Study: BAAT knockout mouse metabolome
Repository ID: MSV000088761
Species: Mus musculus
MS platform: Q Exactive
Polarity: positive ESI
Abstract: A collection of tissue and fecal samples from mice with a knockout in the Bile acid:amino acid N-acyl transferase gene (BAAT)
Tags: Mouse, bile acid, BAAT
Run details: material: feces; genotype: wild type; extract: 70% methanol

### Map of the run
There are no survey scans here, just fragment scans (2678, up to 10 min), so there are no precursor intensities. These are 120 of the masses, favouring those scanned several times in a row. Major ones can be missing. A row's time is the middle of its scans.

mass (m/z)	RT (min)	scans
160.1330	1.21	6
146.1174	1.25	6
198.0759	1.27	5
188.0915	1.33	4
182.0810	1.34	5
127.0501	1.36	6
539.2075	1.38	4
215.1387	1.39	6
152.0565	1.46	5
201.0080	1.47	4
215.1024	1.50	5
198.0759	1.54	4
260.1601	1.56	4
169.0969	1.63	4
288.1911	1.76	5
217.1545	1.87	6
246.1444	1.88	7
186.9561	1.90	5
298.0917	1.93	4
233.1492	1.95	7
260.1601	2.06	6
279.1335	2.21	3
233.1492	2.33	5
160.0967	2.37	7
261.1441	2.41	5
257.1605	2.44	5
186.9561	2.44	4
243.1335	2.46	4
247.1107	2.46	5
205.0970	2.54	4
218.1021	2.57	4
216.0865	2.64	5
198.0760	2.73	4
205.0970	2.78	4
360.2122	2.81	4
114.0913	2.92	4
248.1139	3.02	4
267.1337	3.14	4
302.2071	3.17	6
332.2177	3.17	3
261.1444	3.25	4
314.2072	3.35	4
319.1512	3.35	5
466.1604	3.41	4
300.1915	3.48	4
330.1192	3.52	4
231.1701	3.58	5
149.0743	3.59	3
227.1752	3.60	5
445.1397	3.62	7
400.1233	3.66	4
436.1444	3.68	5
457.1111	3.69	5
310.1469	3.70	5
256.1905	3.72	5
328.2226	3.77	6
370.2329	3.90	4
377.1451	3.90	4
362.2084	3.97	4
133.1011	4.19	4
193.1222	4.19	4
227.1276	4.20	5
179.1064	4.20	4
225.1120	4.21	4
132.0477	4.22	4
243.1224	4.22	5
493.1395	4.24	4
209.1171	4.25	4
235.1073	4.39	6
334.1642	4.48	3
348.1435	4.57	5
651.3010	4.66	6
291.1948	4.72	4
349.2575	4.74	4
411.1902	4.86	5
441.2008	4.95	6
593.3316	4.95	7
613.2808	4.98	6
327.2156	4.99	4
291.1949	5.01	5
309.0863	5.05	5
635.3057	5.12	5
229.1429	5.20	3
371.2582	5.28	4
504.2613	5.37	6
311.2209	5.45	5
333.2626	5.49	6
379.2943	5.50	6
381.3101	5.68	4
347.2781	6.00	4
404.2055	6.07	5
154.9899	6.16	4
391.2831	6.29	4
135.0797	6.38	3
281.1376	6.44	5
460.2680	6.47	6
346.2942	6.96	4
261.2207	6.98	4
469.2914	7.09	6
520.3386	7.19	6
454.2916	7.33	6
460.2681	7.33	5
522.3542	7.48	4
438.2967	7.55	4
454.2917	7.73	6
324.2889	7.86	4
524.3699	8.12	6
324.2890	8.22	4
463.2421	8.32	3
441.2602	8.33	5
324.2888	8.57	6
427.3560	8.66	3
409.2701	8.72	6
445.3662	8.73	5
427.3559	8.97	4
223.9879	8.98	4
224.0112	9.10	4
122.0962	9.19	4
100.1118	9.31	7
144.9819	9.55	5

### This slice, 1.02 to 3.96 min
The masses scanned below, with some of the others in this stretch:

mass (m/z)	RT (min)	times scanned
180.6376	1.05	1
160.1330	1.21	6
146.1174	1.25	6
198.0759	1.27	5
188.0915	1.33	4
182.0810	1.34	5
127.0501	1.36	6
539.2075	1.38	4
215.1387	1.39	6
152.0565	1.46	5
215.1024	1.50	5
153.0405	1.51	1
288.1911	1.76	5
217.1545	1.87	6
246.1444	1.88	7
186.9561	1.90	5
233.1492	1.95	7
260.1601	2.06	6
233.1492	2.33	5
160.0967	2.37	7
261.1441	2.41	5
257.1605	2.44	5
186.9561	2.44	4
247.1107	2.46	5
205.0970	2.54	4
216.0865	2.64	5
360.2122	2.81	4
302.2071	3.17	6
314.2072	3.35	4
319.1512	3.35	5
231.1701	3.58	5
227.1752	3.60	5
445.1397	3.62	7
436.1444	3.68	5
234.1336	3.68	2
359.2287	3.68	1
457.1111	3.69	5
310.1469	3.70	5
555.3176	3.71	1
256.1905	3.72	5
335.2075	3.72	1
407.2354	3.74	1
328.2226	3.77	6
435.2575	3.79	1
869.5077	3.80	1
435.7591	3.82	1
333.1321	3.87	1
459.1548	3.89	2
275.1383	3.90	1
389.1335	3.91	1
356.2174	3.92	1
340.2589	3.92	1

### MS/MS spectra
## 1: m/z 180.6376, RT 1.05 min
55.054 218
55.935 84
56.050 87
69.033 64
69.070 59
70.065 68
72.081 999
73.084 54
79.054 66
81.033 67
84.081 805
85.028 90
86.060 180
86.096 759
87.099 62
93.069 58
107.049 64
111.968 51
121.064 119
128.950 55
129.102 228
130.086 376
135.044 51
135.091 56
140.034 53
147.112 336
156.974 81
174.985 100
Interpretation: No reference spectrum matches. Formula: undetermined.

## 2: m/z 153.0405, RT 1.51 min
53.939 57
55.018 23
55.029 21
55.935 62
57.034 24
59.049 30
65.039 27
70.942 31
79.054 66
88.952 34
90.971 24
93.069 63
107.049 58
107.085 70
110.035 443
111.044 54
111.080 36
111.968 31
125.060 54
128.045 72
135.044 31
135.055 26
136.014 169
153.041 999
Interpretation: C5H5N4O2+; most likely C5H4N4O2 as [M+H]+. No structure assigned.
Chance of each structure for C5H4N4O2 [M+H]+: Oxypurinol, O=c1nc2[nH][nH]cc-2c(=O)[nH]1 (0.34); 7-hydroxy-1H-pyrazolo[5,4-d]pyrimidin-4-one, O=c1ncn(O)c2[nH]ncc12 (0.05); none of these (0.61)
Annotated peaks: 55.018 C3H3O+; 55.029 C2H3N2+; 57.034 C3H5O+; 110.035 C4H4N3O+; 153.041 C5H5N4O2+ (precursor)

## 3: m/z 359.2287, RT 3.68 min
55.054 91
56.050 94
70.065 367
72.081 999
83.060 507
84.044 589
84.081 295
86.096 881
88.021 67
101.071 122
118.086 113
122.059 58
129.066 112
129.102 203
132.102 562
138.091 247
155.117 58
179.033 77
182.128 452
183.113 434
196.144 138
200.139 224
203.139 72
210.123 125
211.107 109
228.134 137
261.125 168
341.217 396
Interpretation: [M+H]+ of C16H30N4O5; a weak lead is Gln-Val-Leu, CC(C)CC(NC(=O)C(NC(=O)C(N)CCC(N)=O)C(C)C)C(=O)O or something close to it.
Chance of each structure for C16H30N4O5 [M+H]+: Gln-Val-Leu, CC(C)CC(NC(=O)C(NC(=O)C(N)CCC(N)=O)C(C)C)C(=O)O (0.26); Gln-Val-Ile, CCC(C)C(NC(=O)C(NC(=O)C(N)CCC(N)=O)C(C)C)C(=O)O (0.07); none of these (0.67)
Annotated peaks: 55.054 C4H7+; 56.050 C3H6N+; 70.065 C4H8N+; 72.081 C4H10N+; 83.060 C4H7N2+; 84.044 C4H6NO+; 84.081 C5H10N+; 86.096 C5H12N+; 101.071 C4H9N2O+; 118.086 C5H12NO2+; 122.059 C7H8NO+; 129.066 C5H9N2O2+; 129.102 C6H13N2O+; 132.102 C6H14NO2+; 138.091 C8H12NO+; 155.117 C8H15N2O+; 179.033 C9H7O4+; 182.128 C9H16N3O+; 183.113 C9H15N2O2+; 196.144 C10H18N3O+; 200.139 C9H18N3O2+; 203.139 C9H19N2O3+; 210.123 C10H16N3O2+; 211.107 C10H15N2O3+; 228.134 C10H18N3O3+; 341.217 C16H29N4O4+

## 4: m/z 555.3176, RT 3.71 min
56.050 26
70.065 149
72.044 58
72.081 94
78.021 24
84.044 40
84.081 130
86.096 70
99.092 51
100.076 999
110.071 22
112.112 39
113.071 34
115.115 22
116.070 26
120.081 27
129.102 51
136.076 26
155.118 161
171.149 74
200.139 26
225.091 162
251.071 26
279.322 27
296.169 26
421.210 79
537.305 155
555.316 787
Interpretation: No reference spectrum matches. Tentative formulas, best first: C30H43N4O6+, score 0.24. Fragments with one fitting formula: 171.149 C9H19N2O+, 155.118 C8H15N2O+, 129.102 C6H13N2O+, 100.076 C5H10NO+, 99.092 C5H11N2+, 86.096 C5H12N+, 84.081 C5H10N+, 72.081 C4H10N+, 72.044 C3H6NO+, 70.065 C4H8N+.

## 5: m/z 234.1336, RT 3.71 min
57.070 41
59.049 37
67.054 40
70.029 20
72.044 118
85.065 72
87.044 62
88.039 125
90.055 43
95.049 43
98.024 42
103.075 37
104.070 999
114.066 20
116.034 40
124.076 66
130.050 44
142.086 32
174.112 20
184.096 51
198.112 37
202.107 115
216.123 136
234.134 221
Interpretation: Tentatively Methyl pantothenate, COC(=O)CCNC(=O)C(O)C(C)(C)CO (C10H19NO5, [M+H]+). Likely class: Carboxylic acids and derivatives.
Chance of each structure for C10H19NO5 [M+H]+: Methyl pantothenate, COC(=O)CCNC(=O)C(O)C(C)(C)CO (0.65); none of these (0.35)
Annotated peaks: 57.070 C4H9+; 67.054 C5H7+; 72.044 C3H6NO+; 85.065 C5H9O+; 87.044 C4H7O2+; 88.039 C3H6NO2+; 90.055 C3H8NO2+; 95.049 C6H7O+; 98.024 C4H4NO2+; 104.070 C4H10NO2+; 116.034 C4H6NO3+; 124.076 C7H10NO+; 130.050 C5H8NO3+; 184.096 C9H14NO3+; 202.107 C9H16NO4+; 216.123 C10H18NO4+; 234.134 C10H20NO5+ (precursor)

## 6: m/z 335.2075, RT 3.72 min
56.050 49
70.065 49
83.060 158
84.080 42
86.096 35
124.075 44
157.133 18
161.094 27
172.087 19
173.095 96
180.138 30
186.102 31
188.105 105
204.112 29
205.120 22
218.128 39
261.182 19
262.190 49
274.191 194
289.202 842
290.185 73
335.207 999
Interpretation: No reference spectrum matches. Tentative formulas, best first: C17H27N4O3+, score 0.63. If right, neutral C17H26N4O3, [M+H]+. Assuming C17H27N4O3+: assigned product ions: 290.185 C16H24N3O2+, 289.202 C16H25N4O+, 274.191 C16H24N3O+, 262.190 C15H24N3O+, 218.128 C12H16N3O+, 124.075 C7H10NO+, 86.096 C5H12N+, 84.080 C5H10N+, 83.060 C4H7N2+, 70.065 C4H8N+, 56.050 C3H6N+. Neutral losses: CH2O2 to 289.202.

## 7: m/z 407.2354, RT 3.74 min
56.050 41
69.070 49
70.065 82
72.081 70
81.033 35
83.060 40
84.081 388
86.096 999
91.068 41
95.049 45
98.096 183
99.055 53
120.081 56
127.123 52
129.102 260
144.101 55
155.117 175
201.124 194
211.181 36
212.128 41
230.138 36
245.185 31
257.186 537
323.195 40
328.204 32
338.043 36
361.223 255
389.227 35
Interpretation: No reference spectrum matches. Tentative formulas, best first: C22H35N2O3S+, score 0.69. If right, neutral C22H34N2O3S, [M+H]+. Assuming C22H35N2O3S+: assigned product ions: 257.186 C13H25N2O3+, 212.128 C11H18NO3+, 201.124 C9H17N2O3+, 155.117 C8H15N2O+, 144.101 C7H14NO2+, 129.102 C6H13N2O+, 127.123 C7H15N2+, 120.081 C8H10N+, 99.055 C4H7N2O+, 98.096 C6H12N+, 95.049 C6H7O+, 86.096 C5H12N+, 84.081 C5H10N+, 72.081 C4H10N+, 70.065 C4H8N+, 69.070 C5H9+, 56.050 C3H6N+.

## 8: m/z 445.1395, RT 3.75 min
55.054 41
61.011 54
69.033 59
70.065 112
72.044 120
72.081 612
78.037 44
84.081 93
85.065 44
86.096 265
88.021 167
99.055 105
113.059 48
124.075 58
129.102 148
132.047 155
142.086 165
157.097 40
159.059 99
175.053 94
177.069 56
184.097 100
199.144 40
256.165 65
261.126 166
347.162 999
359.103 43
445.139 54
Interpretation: C15H30N2O9PS+; most likely C15H29N2O9PS as [M+H]+. No structure assigned.
Chance of each structure for C15H29N2O9PS [M+H]+: CC(O)CC(=O)SCCNC(=O)CCNC(=O)C(O)C(C)(C)COP(=O)(O)O (in silico) (0.12); none of these (0.88)
Annotated peaks: 55.054 C4H7+; 61.011 C2H5S+; 69.033 C4H5O+; 70.065 C4H8N+; 72.044 C3H6NO+; 72.081 C4H10N+; 78.037 C2H8NS+; 84.081 C5H10N+; 85.065 C5H9O+; 86.096 C5H12N+; 88.021 C3H6NS+; 99.055 C4H7N2O+; 113.059 C6H9O2+; 124.075 C7H10NO+; 129.102 C6H13N2O+; 132.047 C5H10NOS+; 142.086 C7H12NO2+; 159.059 C6H11N2OS+; 184.097 C9H14NO3+; 199.144 C10H19N2O2+; 261.126 C11H21N2O3S+; 347.162 C15H27N2O5S+; 359.103 C11H24N2O7PS+; 445.139 C15H30N2O9PS+ (precursor)

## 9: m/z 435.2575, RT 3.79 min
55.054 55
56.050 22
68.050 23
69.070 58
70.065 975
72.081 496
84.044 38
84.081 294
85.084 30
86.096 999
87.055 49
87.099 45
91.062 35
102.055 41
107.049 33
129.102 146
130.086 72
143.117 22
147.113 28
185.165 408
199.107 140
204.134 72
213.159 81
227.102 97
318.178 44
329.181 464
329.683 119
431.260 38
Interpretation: Best ion formula, uncertain: C22H35N4O5+. This spectrum alone may not be enough to confirm it.
Annotated peaks: 55.054 C4H7+; 69.070 C5H9+; 70.065 C4H8N+; 72.081 C4H10N+; 84.081 C5H10N+; 86.096 C5H12N+; 87.055 C3H7N2O+; 102.055 C4H8NO2+; 129.102 C6H13N2O+; 130.086 C6H12NO2+; 185.165 C10H21N2O+; 199.107 C9H15N2O3+; 204.134 C8H18N3O3+; 213.159 C11H21N2O2+; 227.102 C10H15N2O4+; 329.181 C14H25N4O5+

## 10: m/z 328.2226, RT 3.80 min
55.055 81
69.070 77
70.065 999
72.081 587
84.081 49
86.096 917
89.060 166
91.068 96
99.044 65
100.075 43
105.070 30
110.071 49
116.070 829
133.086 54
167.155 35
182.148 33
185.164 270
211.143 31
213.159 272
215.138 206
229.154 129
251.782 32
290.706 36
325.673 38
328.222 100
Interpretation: C16H30N3O4+; most likely C16H29N3O4 as [M+H]+. No structure assigned. Likely class: Carboxylic acids and derivatives.
Chance of each structure for C16H29N3O4 [M+H]+: Ile-Val-Pro, CCC(C)C(N)C(=O)NC(C(=O)N1CCCC1C(=O)O)C(C)C (0.14); Leu-Val-Pro, CC(C)CC(N)C(=O)NC(C(=O)N1CCCC1C(=O)O)C(C)C (0.06); Val-Ile-Pro, CCC(C)C(NC(=O)C(N)C(C)C)C(=O)N1CCCC1C(=O)O (0.06); none of these (0.74)
Annotated peaks: 55.055 C4H7+; 69.070 C5H9+; 70.065 C4H8N+; 72.081 C4H10N+; 84.081 C5H10N+; 86.096 C5H12N+; 99.044 C5H7O2+; 100.075 C5H10NO+; 110.071 C5H8N3+; 116.070 C5H10NO2+; 185.164 C10H21N2O+; 213.159 C11H21N2O2+; 215.138 C10H19N2O3+; 229.154 C11H21N2O3+; 328.222 C16H30N3O4+ (precursor)

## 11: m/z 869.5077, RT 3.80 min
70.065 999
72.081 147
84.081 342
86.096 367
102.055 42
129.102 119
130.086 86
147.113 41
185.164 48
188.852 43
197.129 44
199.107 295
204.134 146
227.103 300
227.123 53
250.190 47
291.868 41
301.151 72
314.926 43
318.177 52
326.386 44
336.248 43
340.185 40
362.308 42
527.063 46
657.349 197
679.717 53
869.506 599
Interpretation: C39H69N10O12+; most likely C39H68N10O12 as [M+H]+. No structure assigned.
Annotated peaks: 70.065 C4H8N+; 72.081 C4H10N+; 84.081 C5H10N+; 86.096 C5H12N+; 102.055 C4H8NO2+; 129.102 C6H13N2O+; 130.086 C6H12NO2+; 147.113 C6H15N2O2+; 185.164 C10H21N2O+; 197.129 C10H17N2O2+; 199.107 C9H15N2O3+; 204.134 C8H18N3O3+; 227.123 C7H19N2O6+; 250.190 C14H24N3O+; 336.248 C15H34N3O5+; 869.506 C39H69N10O12+ (precursor)

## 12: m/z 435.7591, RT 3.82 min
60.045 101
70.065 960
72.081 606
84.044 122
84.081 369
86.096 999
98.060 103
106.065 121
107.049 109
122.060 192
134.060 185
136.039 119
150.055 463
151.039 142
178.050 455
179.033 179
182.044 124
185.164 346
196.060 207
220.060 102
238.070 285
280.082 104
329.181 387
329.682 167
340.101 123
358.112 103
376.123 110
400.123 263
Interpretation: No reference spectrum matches. Formula: undetermined. Fragments with one fitting formula: 122.060 C7H8NO+, 107.049 C7H7O+, 106.065 C7H8N+, 98.060 C5H8NO+, 86.096 C5H12N+, 84.081 C5H10N+, 84.044 C4H6NO+, 72.081 C4H10N+, 70.065 C4H8N+, 60.045 C2H6NO+. Commonly read as 86.096 (leucine or isoleucine immonium), 84.081 (lysine or pipecolate immonium), 70.065 (proline immonium), though other structures fit.

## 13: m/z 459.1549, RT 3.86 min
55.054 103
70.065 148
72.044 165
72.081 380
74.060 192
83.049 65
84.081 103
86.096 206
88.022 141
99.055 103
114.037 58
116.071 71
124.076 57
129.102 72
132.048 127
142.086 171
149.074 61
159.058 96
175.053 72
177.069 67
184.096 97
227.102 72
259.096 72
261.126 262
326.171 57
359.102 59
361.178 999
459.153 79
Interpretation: Best ion formula, uncertain: C16H32N2O9PS+.
Annotated peaks: 55.054 C4H7+; 70.065 C4H8N+; 72.044 C3H6NO+; 72.081 C4H10N+; 74.060 C3H8NO+; 83.049 C5H7O+; 84.081 C5H10N+; 86.096 C5H12N+; 88.022 C3H6NS+; 99.055 C4H7N2O+; 114.037 C5H8NS+; 116.071 C5H10NO2+; 124.076 C7H10NO+; 129.102 C6H13N2O+; 132.048 C5H10NOS+; 142.086 C7H12NO2+; 149.074 C5H13N2OS+; 159.058 C6H11N2OS+; 184.096 C9H14NO3+; 261.126 C11H21N2O3S+; 361.178 C16H29N2O5S+; 459.153 C16H32N2O9PS+ (precursor)

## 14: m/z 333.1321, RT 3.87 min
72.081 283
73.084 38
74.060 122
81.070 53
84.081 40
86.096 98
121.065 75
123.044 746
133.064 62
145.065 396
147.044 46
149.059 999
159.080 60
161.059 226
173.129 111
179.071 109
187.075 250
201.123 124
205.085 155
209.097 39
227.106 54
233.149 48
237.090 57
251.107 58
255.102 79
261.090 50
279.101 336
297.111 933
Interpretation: Best ion formula, uncertain: C18H21O6+. A better scan would help confirm this.
Annotated peaks: 81.070 C6H9+; 121.065 C8H9O+; 123.044 C7H7O2+; 133.064 C9H9O+; 145.065 C10H9O+; 147.044 C9H7O2+; 149.059 C9H9O2+; 159.080 C11H11O+; 161.059 C10H9O2+; 179.071 C10H11O3+; 187.075 C12H11O2+; 205.085 C12H13O3+; 227.106 C15H15O2+; 237.090 C16H13O2+; 251.107 C17H15O2+; 255.102 C16H15O3+; 261.090 C18H13O2+; 279.101 C18H15O3+; 297.111 C18H17O4+

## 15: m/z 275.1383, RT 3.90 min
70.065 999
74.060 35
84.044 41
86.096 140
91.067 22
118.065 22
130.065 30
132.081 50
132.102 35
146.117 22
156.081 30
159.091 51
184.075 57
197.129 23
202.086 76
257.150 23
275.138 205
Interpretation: C15H19N2O3+; most likely C15H18N2O3 as [M+H]+. No structure assigned. Likely class: Carboxylic acids and derivatives.
Annotated peaks: 70.065 C4H8N+; 84.044 C4H6NO+; 86.096 C5H12N+; 132.081 C9H10N+; 159.091 C10H11N2+; 202.086 C12H12NO2+; 275.138 C15H19N2O3+ (precursor)

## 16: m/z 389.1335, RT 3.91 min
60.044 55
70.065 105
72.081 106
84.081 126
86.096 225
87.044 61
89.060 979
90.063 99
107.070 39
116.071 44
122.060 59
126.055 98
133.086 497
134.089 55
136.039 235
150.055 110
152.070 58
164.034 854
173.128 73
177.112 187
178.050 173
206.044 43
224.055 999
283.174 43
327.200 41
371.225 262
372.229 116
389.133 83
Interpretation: C19H21N2O7+; most likely C19H20N2O7 as [M+H]+. No structure assigned. Likely class: Carboxylic acids and derivatives.
Annotated peaks: 60.044 C2H6NO+; 70.065 C4H8N+; 72.081 C4H10N+; 84.081 C5H10N+; 86.096 C5H12N+; 87.044 C4H7O2+; 89.060 C4H9O2+; 116.071 C5H10NO2+; 122.060 C7H8NO+; 126.055 C6H8NO2+; 133.086 C6H13O3+; 136.039 C7H6NO2+; 150.055 C8H8NO2+; 152.070 C8H10NO2+; 164.034 C8H6NO3+; 178.050 C9H8NO3+; 206.044 C10H8NO4+; 224.055 C10H10NO5+; 389.133 C19H21N2O7+ (precursor)

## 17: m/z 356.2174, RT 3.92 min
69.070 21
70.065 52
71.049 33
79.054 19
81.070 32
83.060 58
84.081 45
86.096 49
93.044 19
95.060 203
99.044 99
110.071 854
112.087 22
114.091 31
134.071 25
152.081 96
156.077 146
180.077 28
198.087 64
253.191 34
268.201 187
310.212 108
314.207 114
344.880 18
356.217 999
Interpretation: [M+H]+ of C17H29N3O5, probably N(alpha)-acetyl-N(tele)-(1,4-dihydroxynonan-3-yl)-histidine, CCCCCC(O)C(CCO)n1cnc(CC(NC(C)=O)C(=O)O)c1. Likely class: Carboxylic acids and derivatives.
Chance of each structure for C17H29N3O5 [M+H]+: N(alpha)-acetyl-N(tele)-(1,4-dihydroxynonan-3-yl)-histidine, CCCCCC(O)C(CCO)n1cnc(CC(NC(C)=O)C(=O)O)c1 (0.77); none of these (0.23)
Annotated peaks: 70.065 C4H8N+; 83.060 C4H7N2+; 84.081 C5H10N+; 86.096 C5H12N+; 95.060 C5H7N2+; 99.044 C5H7O2+; 110.071 C5H8N3+ histidine immonium; 152.081 C7H10N3O+; 156.077 C6H10N3O2+; 198.087 C8H12N3O3+; 268.201 C14H26N3O2+; 310.212 C16H28N3O3+; 314.207 C15H28N3O4+; 356.217 C17H30N3O5+ (precursor)

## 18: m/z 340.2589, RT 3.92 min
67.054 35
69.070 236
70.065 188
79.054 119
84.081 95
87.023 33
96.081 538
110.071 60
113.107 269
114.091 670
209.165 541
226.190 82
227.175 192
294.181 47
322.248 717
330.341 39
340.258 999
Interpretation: [M+H]+ of C18H33N3O3, probably O=C1CCCCCNC(=O)CCCCCNC(=O)CCCCCN1. Likely class: Lactams.
Chance of each structure for C18H33N3O3 [M+H]+: O=C1CCCCCNC(=O)CCCCCNC(=O)CCCCCN1 (0.74); none of these (0.26)
Annotated peaks: 67.054 C5H7+; 69.070 C5H9+; 70.065 C4H8N+; 79.054 C6H7+; 84.081 C5H10N+; 96.081 C6H10N+; 110.071 C5H8N3+; 113.107 C6H13N2+; 114.091 C6H12NO+; 209.165 C12H21N2O+; 226.190 C12H24N3O+; 227.175 C12H23N2O2+; 322.248 C18H32N3O2+; 340.258 C18H34N3O3+ (precursor)

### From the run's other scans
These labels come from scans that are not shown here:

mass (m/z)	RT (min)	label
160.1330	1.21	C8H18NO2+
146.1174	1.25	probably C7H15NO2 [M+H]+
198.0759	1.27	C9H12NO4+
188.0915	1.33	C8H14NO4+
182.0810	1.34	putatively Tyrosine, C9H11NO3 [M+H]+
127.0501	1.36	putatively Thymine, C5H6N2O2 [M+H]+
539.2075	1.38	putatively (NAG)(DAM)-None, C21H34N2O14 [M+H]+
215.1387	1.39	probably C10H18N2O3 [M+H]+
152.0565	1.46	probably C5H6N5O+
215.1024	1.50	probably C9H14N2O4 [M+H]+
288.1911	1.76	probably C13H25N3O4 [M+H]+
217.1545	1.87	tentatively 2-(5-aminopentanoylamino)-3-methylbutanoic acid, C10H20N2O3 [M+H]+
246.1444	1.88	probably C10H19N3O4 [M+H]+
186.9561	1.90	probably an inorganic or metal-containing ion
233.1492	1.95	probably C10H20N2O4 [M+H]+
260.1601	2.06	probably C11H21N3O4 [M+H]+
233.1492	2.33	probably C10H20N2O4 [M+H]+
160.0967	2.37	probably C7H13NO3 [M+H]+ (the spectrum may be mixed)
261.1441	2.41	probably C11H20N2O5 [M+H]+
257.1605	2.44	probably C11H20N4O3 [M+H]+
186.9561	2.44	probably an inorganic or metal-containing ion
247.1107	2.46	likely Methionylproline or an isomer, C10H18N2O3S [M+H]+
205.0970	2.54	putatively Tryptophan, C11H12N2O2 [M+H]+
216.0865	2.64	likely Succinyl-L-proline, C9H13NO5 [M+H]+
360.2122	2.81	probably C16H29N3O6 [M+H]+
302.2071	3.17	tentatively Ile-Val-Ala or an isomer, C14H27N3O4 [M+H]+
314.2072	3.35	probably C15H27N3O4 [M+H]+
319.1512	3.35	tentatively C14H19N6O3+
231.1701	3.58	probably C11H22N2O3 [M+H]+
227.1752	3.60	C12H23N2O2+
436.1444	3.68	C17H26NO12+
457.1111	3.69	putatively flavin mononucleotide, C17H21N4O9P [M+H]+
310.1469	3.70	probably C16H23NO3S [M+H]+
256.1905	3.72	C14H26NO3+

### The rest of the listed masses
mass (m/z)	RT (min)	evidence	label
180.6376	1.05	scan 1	unknown
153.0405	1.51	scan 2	probably C5H4N4O2 [M+H]+
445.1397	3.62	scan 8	probably C15H29N2O9PS [M+H]+
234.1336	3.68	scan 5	tentatively Methyl pantothenate, C10H19NO5 [M+H]+
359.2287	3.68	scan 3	tentatively Gln-Val-Leu or an isomer, C16H30N4O5 [M+H]+
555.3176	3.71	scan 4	unknown
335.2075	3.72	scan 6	unknown
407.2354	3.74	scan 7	unknown
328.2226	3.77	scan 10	probably C16H29N3O4 [M+H]+
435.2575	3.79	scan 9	tentatively C22H35N4O5+
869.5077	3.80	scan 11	probably C39H68N10O12 [M+H]+
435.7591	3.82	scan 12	unknown
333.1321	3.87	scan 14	tentatively C18H21O6+
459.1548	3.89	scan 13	tentatively C16H32N2O9PS+
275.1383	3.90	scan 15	probably C15H18N2O3 [M+H]+
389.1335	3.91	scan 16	probably C19H20N2O7 [M+H]+
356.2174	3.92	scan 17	likely N(alpha)-acetyl-N(tele)-(1,4-dihydroxynonan-3-yl)-histidine, C17H29N3O5 [M+H]+
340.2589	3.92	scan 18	likely O=C1CCCCCNC(=O)CCCCCNC(=O)CCCCCN1, C18H33N3O3 [M+H]+, usually a lab contaminant